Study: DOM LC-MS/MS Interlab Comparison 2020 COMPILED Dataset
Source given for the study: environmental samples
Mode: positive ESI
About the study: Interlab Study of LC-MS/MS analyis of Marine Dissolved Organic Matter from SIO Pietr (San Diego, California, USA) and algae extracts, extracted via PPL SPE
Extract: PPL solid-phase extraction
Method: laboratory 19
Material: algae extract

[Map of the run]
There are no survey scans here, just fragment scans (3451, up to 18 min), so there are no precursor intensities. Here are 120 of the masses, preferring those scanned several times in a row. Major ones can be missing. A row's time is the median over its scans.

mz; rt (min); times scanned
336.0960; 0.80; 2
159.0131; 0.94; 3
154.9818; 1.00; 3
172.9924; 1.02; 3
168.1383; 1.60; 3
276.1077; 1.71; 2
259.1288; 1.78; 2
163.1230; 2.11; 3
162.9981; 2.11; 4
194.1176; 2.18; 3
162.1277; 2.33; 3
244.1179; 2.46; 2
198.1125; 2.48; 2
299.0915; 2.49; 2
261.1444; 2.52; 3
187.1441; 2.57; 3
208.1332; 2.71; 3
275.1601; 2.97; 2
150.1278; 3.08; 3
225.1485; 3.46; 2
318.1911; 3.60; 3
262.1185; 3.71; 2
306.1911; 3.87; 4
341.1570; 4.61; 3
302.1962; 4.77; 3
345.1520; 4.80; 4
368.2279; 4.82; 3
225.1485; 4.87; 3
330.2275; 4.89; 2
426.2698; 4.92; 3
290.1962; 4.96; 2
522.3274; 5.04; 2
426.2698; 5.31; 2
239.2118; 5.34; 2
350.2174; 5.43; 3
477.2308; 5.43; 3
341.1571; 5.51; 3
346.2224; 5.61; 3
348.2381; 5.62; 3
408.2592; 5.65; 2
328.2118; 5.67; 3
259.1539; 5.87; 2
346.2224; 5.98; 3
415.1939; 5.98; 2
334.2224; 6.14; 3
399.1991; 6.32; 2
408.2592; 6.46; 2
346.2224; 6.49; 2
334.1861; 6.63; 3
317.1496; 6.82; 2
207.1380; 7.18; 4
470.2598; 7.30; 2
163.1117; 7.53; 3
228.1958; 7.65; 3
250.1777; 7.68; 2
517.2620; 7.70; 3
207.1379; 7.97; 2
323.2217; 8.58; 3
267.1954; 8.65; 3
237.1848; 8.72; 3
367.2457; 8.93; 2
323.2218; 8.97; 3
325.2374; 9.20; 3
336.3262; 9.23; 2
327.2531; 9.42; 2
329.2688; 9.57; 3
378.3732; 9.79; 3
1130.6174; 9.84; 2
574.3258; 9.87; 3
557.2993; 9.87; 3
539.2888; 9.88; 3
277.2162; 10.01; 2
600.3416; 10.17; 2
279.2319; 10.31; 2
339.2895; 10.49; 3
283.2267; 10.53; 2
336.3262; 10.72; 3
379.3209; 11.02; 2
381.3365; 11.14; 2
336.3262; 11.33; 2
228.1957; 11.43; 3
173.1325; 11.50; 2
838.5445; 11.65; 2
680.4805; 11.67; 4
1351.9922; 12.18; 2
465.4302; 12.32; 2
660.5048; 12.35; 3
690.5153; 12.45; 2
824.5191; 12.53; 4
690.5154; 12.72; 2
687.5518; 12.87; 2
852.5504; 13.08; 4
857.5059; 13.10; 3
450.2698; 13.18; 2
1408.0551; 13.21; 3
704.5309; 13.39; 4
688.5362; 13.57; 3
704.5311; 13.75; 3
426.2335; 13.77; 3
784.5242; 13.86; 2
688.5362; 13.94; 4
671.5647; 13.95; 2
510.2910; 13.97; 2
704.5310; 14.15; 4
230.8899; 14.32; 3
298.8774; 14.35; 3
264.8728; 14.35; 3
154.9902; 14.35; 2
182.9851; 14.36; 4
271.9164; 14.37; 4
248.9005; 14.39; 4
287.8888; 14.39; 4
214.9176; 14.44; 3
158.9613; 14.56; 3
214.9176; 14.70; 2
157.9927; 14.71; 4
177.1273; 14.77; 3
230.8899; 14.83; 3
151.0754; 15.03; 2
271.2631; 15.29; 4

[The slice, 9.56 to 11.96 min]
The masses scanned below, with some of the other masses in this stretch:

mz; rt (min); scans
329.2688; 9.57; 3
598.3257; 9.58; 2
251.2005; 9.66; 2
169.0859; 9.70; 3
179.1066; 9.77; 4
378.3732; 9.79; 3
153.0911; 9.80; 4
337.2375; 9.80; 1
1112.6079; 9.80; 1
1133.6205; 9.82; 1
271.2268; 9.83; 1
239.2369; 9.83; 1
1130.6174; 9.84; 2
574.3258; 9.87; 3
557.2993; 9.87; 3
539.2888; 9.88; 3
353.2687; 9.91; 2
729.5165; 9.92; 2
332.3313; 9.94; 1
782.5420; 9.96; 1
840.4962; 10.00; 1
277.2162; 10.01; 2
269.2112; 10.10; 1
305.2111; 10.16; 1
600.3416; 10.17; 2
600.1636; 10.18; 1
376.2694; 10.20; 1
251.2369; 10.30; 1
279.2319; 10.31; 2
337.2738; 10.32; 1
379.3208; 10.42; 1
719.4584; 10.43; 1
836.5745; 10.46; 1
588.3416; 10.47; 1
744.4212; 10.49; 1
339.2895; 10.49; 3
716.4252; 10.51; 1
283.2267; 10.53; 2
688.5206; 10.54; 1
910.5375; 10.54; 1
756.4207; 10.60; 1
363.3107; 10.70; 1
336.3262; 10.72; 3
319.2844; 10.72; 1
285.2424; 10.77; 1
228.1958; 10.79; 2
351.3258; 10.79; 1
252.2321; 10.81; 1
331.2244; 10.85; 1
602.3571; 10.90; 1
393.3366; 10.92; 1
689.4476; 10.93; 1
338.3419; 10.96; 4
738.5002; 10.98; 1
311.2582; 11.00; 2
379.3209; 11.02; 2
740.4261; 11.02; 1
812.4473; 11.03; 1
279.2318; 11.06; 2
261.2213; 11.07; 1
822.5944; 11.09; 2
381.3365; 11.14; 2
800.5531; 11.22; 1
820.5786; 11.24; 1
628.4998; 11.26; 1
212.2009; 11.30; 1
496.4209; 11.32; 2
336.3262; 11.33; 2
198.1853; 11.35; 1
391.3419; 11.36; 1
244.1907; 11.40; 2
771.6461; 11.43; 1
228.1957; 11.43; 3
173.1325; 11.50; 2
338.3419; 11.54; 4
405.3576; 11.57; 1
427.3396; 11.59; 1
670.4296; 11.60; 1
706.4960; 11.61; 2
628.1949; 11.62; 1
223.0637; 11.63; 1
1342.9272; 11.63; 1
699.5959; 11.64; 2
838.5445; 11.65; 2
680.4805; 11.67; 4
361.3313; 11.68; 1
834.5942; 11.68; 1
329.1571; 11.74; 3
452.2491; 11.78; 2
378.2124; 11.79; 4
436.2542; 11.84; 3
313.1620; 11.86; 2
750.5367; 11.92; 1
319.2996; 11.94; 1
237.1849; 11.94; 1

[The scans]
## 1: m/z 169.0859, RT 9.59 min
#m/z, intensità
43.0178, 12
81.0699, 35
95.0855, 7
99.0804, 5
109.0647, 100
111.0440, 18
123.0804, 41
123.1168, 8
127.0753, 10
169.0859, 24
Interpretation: Ion C9H13O3+, likely [M+H]+ of C9H12O3; structure open. (p = 0.83).
Peak assignments:
43.0178: C2H3O+
81.0699: C6H9+
95.0855: C7H11+
99.0804: C6H11O+
109.0647: C7H9O+
111.0440: C6H7O2+
127.0753: C7H11O2+
169.0859: C9H13O3+ precursor
Candidates for C9H12O3 [M+H]+, with the chance of each:
3-methyl-2-(3-oxobutyl)-2H-furan-5-one, CC(=O)CCC1OC(=O)C=C1C (0.27)
3,5-dimethyl-5-(2-oxopropyl)furan-2-one, CC(=O)CC1(C)C=C(C)C(=O)O1 (0.14)
CC(=O)CCC1=C(C)COC1=O (in silico) (0.05)
other (0.54)

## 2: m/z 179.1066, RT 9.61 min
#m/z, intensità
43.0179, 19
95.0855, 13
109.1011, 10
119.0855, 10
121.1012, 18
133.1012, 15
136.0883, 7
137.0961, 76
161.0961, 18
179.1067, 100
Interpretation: Ion formula C11H15O2+; adduct and structure open. (p = 1.00). Class: Organooxygen compounds.
Peak assignments:
43.0179: C2H3O+
95.0855: C7H11+
109.1011: C8H13+
119.0855: C9H11+
133.1012: C10H13+
161.0961: C11H13O+
179.1067: C11H15O2+ precursor

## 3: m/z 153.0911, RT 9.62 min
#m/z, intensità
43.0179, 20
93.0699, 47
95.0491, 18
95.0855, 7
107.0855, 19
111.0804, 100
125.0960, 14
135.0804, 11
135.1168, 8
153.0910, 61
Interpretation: Ion formula C9H13O2+; adduct and structure open. (p = 0.99).
Peak assignments:
43.0179: C2H3O+
93.0699: C7H9+
95.0491: C6H7O+
95.0855: C7H11+
107.0855: C8H11+
111.0804: C7H11O+
135.0804: C9H11O+
153.0910: C9H13O2+ precursor

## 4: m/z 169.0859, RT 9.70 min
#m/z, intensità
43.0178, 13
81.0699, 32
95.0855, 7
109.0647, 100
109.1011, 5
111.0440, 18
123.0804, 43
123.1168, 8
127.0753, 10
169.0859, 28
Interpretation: Ion formula C9H13O3+; adduct and structure open. (p = 1.00).
Peak assignments:
43.0178: C2H3O+
81.0699: C6H9+
95.0855: C7H11+
109.0647: C7H9O+
111.0440: C6H7O2+
127.0753: C7H11O2+
169.0859: C9H13O3+ precursor

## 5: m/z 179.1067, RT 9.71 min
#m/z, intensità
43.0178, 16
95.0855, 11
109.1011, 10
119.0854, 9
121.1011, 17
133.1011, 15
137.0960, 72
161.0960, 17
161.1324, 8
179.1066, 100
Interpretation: Ion formula C11H15O2+; adduct and structure open. (p = 1.00). Class: Organooxygen compounds.
Peak assignments:
43.0178: C2H3O+
95.0855: C7H11+
109.1011: C8H13+
119.0854: C9H11+
133.1011: C10H13+
161.0960: C11H13O+
179.1066: C11H15O2+ precursor

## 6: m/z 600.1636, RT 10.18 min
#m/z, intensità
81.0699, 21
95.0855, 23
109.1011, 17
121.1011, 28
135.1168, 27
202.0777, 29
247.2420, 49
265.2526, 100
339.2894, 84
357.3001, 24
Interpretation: Small ions: 135.1168 C10H15+, 109.1011 C8H13+, 95.0855 C7H11+, 81.0699 C6H9+. No confident formula. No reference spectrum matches.

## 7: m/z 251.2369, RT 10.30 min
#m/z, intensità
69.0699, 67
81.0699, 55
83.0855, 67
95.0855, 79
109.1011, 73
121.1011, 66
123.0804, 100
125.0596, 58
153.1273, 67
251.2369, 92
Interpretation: Ion C17H31O+, likely [M+H]+ of C17H30O; structure open. (p = 0.85).
Peak assignments:
69.0699: C5H9+
81.0699: C6H9+
83.0855: C6H11+
95.0855: C7H11+
109.1011: C8H13+
153.1273: C10H17O+
251.2369: C17H31O+ precursor

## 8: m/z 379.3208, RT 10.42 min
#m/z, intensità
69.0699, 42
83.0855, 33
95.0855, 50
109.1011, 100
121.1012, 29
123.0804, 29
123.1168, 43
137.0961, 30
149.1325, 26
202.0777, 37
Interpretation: Tentative composition C24H43O3+. (p = 0.76).
Peak assignments:
69.0699: C5H9+
83.0855: C6H11+
95.0855: C7H11+
109.1011: C8H13+
149.1325: C11H17+

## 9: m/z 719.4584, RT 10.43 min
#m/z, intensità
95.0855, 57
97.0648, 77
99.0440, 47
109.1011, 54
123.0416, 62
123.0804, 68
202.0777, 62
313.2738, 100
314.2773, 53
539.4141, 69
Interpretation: Small ions: 109.1011 C8H13+, 99.0440 C5H7O2+, 97.0648 C6H9O+, 95.0855 C7H11+. No confident formula. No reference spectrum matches.

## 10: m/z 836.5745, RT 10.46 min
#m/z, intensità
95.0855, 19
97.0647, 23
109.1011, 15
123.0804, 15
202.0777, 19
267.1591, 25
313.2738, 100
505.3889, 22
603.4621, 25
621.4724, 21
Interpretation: Small ions: 109.1011 C8H13+, 97.0647 C6H9O+, 95.0855 C7H11+. No confident formula. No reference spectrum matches.

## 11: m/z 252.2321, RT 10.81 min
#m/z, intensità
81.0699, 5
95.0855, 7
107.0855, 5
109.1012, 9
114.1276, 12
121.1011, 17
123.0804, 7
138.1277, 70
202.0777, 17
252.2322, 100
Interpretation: Ion C16H30NO+, likely [M+H]+ of C16H29NO; structure open. (p = 0.81).
Peak assignments:
81.0699: C6H9+
95.0855: C7H11+
107.0855: C8H11+
109.1012: C8H13+
114.1276: C7H16N+
138.1277: C9H16N+
252.2322: C16H30NO+ precursor

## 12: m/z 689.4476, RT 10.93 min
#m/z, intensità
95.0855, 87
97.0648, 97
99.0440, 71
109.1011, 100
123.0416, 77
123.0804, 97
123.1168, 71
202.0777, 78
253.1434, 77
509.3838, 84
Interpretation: Tentative composition C36H65O12+. (p = 0.60).
Peak assignments:
95.0855: C7H11+
97.0648: C6H9O+
99.0440: C5H7O2+
109.1011: C8H13+
253.1434: C14H21O4+
509.3838: C30H53O6+

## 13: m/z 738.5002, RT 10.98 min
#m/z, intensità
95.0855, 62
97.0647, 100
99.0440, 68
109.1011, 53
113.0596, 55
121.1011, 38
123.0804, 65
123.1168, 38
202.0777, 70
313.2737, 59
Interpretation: Ion C37H72NO13+, likely [M+NH4]+ of C37H68O13; structure open. This scan alone may not settle the call. (p = 0.88).
Peak assignments:
95.0855: C7H11+
97.0647: C6H9O+
99.0440: C5H7O2+
109.1011: C8H13+
113.0596: C6H9O2+
313.2737: C19H37O3+

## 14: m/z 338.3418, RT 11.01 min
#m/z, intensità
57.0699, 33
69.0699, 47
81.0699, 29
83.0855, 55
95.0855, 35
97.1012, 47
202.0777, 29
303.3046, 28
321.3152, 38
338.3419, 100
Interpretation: C22H43NO, seen as [M+H]+: FA 22:1 amide. The chain is known only by its carbons and double bonds. Compound class: fatty acid amide.
Peak assignments:
57.0699: C4H9+
69.0699: C5H9+
81.0699: C6H9+
83.0855: C6H11+
95.0855: C7H11+
97.1012: C7H13+
303.3046: C22H39+
321.3152: C22H41O+
338.3419: C22H44NO+ precursor

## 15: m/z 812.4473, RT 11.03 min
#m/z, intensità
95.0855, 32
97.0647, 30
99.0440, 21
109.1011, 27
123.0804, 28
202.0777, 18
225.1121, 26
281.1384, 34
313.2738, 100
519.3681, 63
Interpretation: Small ions: 109.1011 C8H13+, 99.0440 C5H7O2+, 97.0647 C6H9O+, 95.0855 C7H11+. No confident formula. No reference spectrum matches.

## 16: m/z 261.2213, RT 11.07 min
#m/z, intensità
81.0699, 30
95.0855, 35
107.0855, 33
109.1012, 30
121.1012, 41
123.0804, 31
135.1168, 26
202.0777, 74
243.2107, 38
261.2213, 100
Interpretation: Ion formula C18H29O+; adduct and structure open. (p = 1.00).
Peak assignments:
81.0699: C6H9+
95.0855: C7H11+
107.0855: C8H11+
109.1012: C8H13+
135.1168: C10H15+
243.2107: C18H27+
261.2213: C18H29O+ precursor

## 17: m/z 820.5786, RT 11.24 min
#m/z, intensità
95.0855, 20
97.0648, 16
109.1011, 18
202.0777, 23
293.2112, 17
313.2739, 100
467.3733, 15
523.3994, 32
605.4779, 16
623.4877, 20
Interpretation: Small ions: 109.1011 C8H13+, 97.0648 C6H9O+, 95.0855 C7H11+. No confident formula. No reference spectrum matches.

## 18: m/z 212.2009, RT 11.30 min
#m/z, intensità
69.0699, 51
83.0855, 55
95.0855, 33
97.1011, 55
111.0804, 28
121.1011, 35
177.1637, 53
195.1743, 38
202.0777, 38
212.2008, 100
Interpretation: Ion formula C13H26NO+; adduct and structure open. May be an in-source fragment. (p = 1.00).
Peak assignments:
69.0699: C5H9+
83.0855: C6H11+
95.0855: C7H11+
97.1011: C7H13+
111.0804: C7H11O+
177.1637: C13H21+
195.1743: C13H23O+
212.2008: C13H26NO+ precursor

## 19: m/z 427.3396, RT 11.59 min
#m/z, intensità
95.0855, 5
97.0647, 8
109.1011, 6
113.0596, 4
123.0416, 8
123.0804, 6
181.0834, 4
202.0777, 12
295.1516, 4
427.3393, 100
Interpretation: Ion C23H48NaO5+, likely [M+Na]+ of C23H48O5; structure open. This ion alone may not settle the call. (p = 0.74).
Peak assignments:
95.0855: C7H11+
97.0647: C6H9O+
109.1011: C8H13+
113.0596: C6H9O2+
427.3393: C23H48NaO5+ precursor

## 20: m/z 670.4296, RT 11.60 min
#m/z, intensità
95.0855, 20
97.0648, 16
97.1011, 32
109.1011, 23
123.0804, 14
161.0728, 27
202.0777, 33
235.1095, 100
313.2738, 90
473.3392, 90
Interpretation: Ranked ion formulas (unconfirmed): C32H65NO11P+ 0.77. Under C32H65NO11P+: assigned product ions: 473.3392 C26H50O5P+, 313.2738 C19H37O3+, 235.1095 C10H20O4P+, 109.1011 C8H13+, 97.1011 C7H13+, 97.0648 C6H9O+, 95.0855 C7H11+. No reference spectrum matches.

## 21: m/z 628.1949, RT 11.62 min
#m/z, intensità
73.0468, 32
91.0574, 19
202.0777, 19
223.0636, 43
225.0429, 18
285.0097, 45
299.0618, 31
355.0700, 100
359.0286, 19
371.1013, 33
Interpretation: Likely siloxane background ion. (p = 0.95)

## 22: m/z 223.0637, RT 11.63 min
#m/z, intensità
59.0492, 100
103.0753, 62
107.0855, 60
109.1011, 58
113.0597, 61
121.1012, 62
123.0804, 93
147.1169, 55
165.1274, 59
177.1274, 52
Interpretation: Small ions: 113.0597 C6H9O2+, 107.0855 C8H11+, 103.0753 C5H11O2+, 59.0492 C3H7O+. No confident formula. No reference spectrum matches.

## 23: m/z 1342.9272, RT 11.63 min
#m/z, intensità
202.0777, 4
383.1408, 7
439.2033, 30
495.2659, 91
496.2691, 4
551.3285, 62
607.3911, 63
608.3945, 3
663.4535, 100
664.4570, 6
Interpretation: Tentative composition C84H130NO8P2+. This ion alone may not settle the call. Much of the strong signal is not assigned to this ion.

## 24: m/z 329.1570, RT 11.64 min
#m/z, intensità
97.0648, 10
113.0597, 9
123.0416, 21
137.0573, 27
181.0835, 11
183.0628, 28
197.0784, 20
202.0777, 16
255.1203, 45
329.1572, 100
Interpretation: Ion C14H26NaO7+, likely [M+Na]+ of C14H26O7; structure open. (p = 0.79).
Peak assignments:
97.0648: C6H9O+
113.0597: C6H9O2+
123.0416: C5H8NaO2+
137.0573: C6H10NaO2+
181.0835: C8H14NaO3+
183.0628: C7H12NaO4+
197.0784: C8H14NaO4+
255.1203: C11H20NaO5+
329.1572: C14H26NaO7+ precursor

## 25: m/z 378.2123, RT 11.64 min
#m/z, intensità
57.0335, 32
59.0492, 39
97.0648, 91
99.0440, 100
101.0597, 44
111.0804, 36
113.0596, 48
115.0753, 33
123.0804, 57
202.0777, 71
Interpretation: Ion C17H32NO8+, likely [M+NH4]+ of C17H28O8; structure open. (p = 0.86).
Peak assignments:
57.0335: C3H5O+
59.0492: C3H7O+
97.0648: C6H9O+
99.0440: C5H7O2+
101.0597: C5H9O2+
111.0804: C7H11O+
113.0596: C6H9O2+
115.0753: C6H11O2+
Candidates for C17H28O8 [M+NH4]+, with the chance of each:
C(OCC(COCC1CO1)(COCC1CO1)COCC1CO1)C1CO1 (0.13)
other (0.87)

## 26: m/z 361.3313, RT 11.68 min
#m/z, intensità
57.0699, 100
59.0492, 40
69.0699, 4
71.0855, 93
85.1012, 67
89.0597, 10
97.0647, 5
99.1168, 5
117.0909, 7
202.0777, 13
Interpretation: Tentatively 1-[1-(1-dodecoxypropan-2-yloxy)propan-2-yloxy]propan-2-ol, CCCCCCCCCCCCOCC(C)OCC(C)OCC(C)O or a related isomer (C21H44O4, [M+H]+). (p = 0.52). Class: Organooxygen compounds.
Peak assignments:
57.0699: C4H9+
59.0492: C3H7O+
69.0699: C5H9+
71.0855: C5H11+
85.1012: C6H13+
97.0647: C6H9O+
99.1168: C7H15+
117.0909: C6H13O2+

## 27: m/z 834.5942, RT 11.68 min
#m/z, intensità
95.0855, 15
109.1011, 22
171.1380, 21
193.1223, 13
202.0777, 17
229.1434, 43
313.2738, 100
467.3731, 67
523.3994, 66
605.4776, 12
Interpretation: Ion C44H84NO13+, likely [M+NH4]+ of C44H80O13; structure open. (p = 0.81).
Peak assignments:
95.0855: C7H11+
109.1011: C8H13+
171.1380: C10H19O2+
193.1223: C12H17O2+
229.1434: C12H21O4+
313.2738: C19H37O3+
467.3731: C28H51O5+
523.3994: C31H55O6+

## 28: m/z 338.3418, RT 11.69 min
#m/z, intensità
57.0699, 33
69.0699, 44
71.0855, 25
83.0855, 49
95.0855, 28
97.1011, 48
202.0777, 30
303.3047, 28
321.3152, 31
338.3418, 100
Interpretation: Ion C22H44NO+, likely [M+H]+ of C22H43NO; structure open. (p = 0.95). Class: Fatty Acyls.
Peak assignments:
57.0699: C4H9+
69.0699: C5H9+
71.0855: C5H11+
83.0855: C6H11+
95.0855: C7H11+
97.1011: C7H13+
303.3047: C22H39+
321.3152: C22H41O+
338.3418: C22H44NO+ precursor

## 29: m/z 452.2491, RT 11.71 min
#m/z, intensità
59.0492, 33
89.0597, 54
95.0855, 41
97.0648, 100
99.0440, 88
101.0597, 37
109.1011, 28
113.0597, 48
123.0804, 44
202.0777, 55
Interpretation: Tentative composition C20H38NO10+. This ion alone may not settle the call. (p = 0.55).
Peak assignments:
59.0492: C3H7O+
89.0597: C4H9O2+
95.0855: C7H11+
97.0648: C6H9O+
99.0440: C5H7O2+
101.0597: C5H9O2+
109.1011: C8H13+
113.0597: C6H9O2+

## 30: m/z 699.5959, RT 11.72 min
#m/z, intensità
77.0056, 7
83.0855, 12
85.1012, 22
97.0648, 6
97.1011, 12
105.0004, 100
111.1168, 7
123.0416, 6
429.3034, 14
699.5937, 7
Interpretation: Tentative composition C42H83O5S+. (p = 0.58).
Peak assignments:
77.0056: C2H5OS+
83.0855: C6H11+
85.1012: C6H13+
97.0648: C6H9O+
97.1011: C7H13+
105.0004: C3H5O2S+
111.1168: C8H15+
429.3034: C24H45O4S+
699.5937: C42H83O5S+ precursor
Candidates for C42H82O5S [M+H]+, with the chance of each:
octadecyl 3-(3-octadecoxy-3-oxopropyl)sulfinylpropanoate, CCCCCCCCCCCCCCCCCCOC(=O)CCS(=O)CCC(=O)OCCCCCCCCCCCCCCCCCC (0.23)
CC(C)CCCCCCCCCCCCCCCOC(=O)CC[S+]([O-])CCC(=O)OCCCCCCCCCCCCCCCC(C)C (in silico) (0.03)
other (0.74)

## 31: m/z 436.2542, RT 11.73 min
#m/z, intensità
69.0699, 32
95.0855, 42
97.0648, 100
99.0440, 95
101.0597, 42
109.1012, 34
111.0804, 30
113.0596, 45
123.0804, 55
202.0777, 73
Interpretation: Ion C20H38NO9+, likely [M+NH4]+ of C20H34O9; structure open. (p = 0.83).
Peak assignments:
69.0699: C5H9+
95.0855: C7H11+
97.0648: C6H9O+
99.0440: C5H7O2+
101.0597: C5H9O2+
109.1012: C8H13+
111.0804: C7H11O+
113.0596: C6H9O2+

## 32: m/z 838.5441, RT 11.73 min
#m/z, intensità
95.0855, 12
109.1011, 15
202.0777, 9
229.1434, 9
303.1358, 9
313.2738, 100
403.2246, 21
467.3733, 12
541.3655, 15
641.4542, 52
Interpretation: Small ions: 109.1011 C8H13+, 95.0855 C7H11+. No confident formula. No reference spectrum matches.

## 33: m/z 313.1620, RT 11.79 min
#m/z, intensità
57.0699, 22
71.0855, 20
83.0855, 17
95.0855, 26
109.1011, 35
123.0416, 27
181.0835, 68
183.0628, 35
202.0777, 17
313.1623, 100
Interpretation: Ion C14H26NaO6+, likely [M+Na]+ of C14H26O6; structure open. (p = 0.79).
Peak assignments:
57.0699: C4H9+
71.0855: C5H11+
83.0855: C6H11+
95.0855: C7H11+
109.1011: C8H13+
123.0416: C5H8NaO2+
181.0835: C8H14NaO3+
183.0628: C7H12NaO4+
313.1623: C14H26NaO6+ precursor

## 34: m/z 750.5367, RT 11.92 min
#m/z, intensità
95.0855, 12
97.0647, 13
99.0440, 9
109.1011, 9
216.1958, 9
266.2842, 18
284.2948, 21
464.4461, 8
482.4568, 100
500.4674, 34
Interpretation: Ranked ion formulas (unconfirmed): C39H76NO12+ 0.77. Under C39H76NO12+: fragments: 500.4674 C30H62NO4+, 482.4568 C30H60NO3+, 464.4461 C30H58NO2+, 284.2948 C18H38NO+, 266.2842 C18H36N+, 216.1958 C12H26NO2+, 109.1011 C8H13+, 99.0440 C5H7O2+, 97.0647 C6H9O+, 95.0855 C7H11+. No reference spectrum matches.

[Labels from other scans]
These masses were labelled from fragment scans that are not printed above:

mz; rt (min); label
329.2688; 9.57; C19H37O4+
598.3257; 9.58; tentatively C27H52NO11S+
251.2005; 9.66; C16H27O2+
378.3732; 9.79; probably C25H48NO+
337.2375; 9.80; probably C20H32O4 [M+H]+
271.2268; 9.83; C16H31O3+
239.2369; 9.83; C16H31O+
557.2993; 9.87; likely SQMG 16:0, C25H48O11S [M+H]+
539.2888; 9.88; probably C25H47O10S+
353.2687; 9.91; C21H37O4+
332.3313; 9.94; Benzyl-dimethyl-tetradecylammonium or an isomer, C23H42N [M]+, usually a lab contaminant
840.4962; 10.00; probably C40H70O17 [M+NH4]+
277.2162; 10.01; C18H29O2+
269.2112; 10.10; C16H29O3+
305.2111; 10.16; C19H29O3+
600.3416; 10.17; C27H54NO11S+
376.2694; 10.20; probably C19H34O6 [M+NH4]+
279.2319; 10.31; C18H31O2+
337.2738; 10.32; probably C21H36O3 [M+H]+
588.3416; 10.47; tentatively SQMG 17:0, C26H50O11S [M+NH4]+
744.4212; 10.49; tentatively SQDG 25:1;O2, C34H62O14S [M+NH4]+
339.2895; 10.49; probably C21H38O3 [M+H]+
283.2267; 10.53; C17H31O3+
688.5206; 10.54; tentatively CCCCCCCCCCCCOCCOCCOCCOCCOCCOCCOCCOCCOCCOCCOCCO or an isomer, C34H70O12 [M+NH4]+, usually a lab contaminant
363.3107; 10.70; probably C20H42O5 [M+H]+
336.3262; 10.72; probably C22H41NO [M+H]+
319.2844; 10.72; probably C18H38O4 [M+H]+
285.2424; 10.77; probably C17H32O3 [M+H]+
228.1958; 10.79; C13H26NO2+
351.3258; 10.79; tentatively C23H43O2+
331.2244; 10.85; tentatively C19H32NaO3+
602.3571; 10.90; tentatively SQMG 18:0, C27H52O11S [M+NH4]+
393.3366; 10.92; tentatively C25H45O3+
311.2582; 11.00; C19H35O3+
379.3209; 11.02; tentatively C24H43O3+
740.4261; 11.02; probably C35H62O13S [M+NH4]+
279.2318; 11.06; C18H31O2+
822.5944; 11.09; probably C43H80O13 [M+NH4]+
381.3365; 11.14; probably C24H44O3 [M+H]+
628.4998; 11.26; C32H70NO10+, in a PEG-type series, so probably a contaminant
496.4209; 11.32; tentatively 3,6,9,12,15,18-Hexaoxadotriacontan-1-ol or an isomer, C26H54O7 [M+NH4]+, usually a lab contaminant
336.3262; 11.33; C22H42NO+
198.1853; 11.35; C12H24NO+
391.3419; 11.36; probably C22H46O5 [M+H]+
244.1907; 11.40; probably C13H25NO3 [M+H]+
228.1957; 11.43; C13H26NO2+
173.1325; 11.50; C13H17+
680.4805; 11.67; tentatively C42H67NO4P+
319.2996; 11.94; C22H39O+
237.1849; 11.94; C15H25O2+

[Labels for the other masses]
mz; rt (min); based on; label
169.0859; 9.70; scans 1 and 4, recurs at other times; probably C9H12O3 [M+H]+ (perhaps background, or a peak's tail)
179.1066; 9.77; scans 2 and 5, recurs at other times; C11H15O2+ (perhaps background, or a peak's tail)
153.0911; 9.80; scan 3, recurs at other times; C9H13O2+ (perhaps background, or a peak's tail)
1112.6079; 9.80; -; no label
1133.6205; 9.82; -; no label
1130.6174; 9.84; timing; probably [2M+NH4]+ of the molecule that gives 557.2993 (likely SQMG 16:0)
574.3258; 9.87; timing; probably [M+NH4]+ of the molecule that gives 557.2993 (likely SQMG 16:0)
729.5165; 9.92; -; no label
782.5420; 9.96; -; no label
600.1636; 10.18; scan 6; no label
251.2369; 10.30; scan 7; probably C17H30O [M+H]+
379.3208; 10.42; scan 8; tentatively C24H43O3+
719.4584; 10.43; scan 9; no label
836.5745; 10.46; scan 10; no label
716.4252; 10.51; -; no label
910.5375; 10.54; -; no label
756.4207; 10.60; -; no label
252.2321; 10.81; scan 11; probably C16H29NO [M+H]+
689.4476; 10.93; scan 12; tentatively C36H65O12+
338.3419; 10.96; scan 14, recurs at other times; putatively FA 22:1 amide, C22H43NO [M+H]+, usually a lab contaminant (perhaps background, or a peak's tail)
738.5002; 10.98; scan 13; probably C37H68O13 [M+NH4]+
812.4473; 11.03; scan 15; no label
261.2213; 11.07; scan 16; C18H29O+
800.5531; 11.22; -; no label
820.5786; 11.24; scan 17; no label
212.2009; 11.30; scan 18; C13H26NO+
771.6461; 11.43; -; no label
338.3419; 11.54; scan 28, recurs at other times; probably C22H43NO [M+H]+ (perhaps background, or a peak's tail)
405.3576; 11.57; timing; probably [M+H]+ of the molecule that gives 427.3396 (C23H48O5)
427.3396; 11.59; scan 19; probably C23H48O5 [M+Na]+
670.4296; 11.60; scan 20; no label
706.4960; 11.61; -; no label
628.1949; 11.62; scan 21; probably a siloxane background ion
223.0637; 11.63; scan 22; no label
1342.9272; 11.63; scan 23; tentatively C84H130NO8P2+ (the spectrum may be mixed)
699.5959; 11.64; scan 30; tentatively C42H83O5S+
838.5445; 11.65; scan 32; no label
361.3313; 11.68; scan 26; tentatively 1-[1-(1-dodecoxypropan-2-yloxy)propan-2-yloxy]propan-2-ol or an isomer, C21H44O4 [M+H]+, usually a lab contaminant
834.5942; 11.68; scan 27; probably C44H80O13 [M+NH4]+
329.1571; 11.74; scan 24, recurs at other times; probably C14H26O7 [M+Na]+ (perhaps background, or a peak's tail)
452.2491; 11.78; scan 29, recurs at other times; tentatively C20H38NO10+ (perhaps background, or a peak's tail)
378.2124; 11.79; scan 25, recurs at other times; probably C17H28O8 [M+NH4]+ (perhaps background, or a peak's tail)
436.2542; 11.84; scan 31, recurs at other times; probably C20H34O9 [M+NH4]+ (perhaps background, or a peak's tail)
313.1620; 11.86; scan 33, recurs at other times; probably C14H26O6 [M+Na]+ (perhaps background, or a peak's tail)
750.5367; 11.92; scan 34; no label

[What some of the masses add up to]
- At 9.87 min, 3 masses probably come from one molecule, likely SQMG 16:0 (C25H48O11S): 557.2993 [M+H]+, 574.3258 [M+NH4]+ and 1130.6174 [2M+NH4]+.
- At 11.59 min, 2 masses probably come from one molecule, C23H48O5: 427.3396 [M+Na]+ and 405.3576 [M+H]+.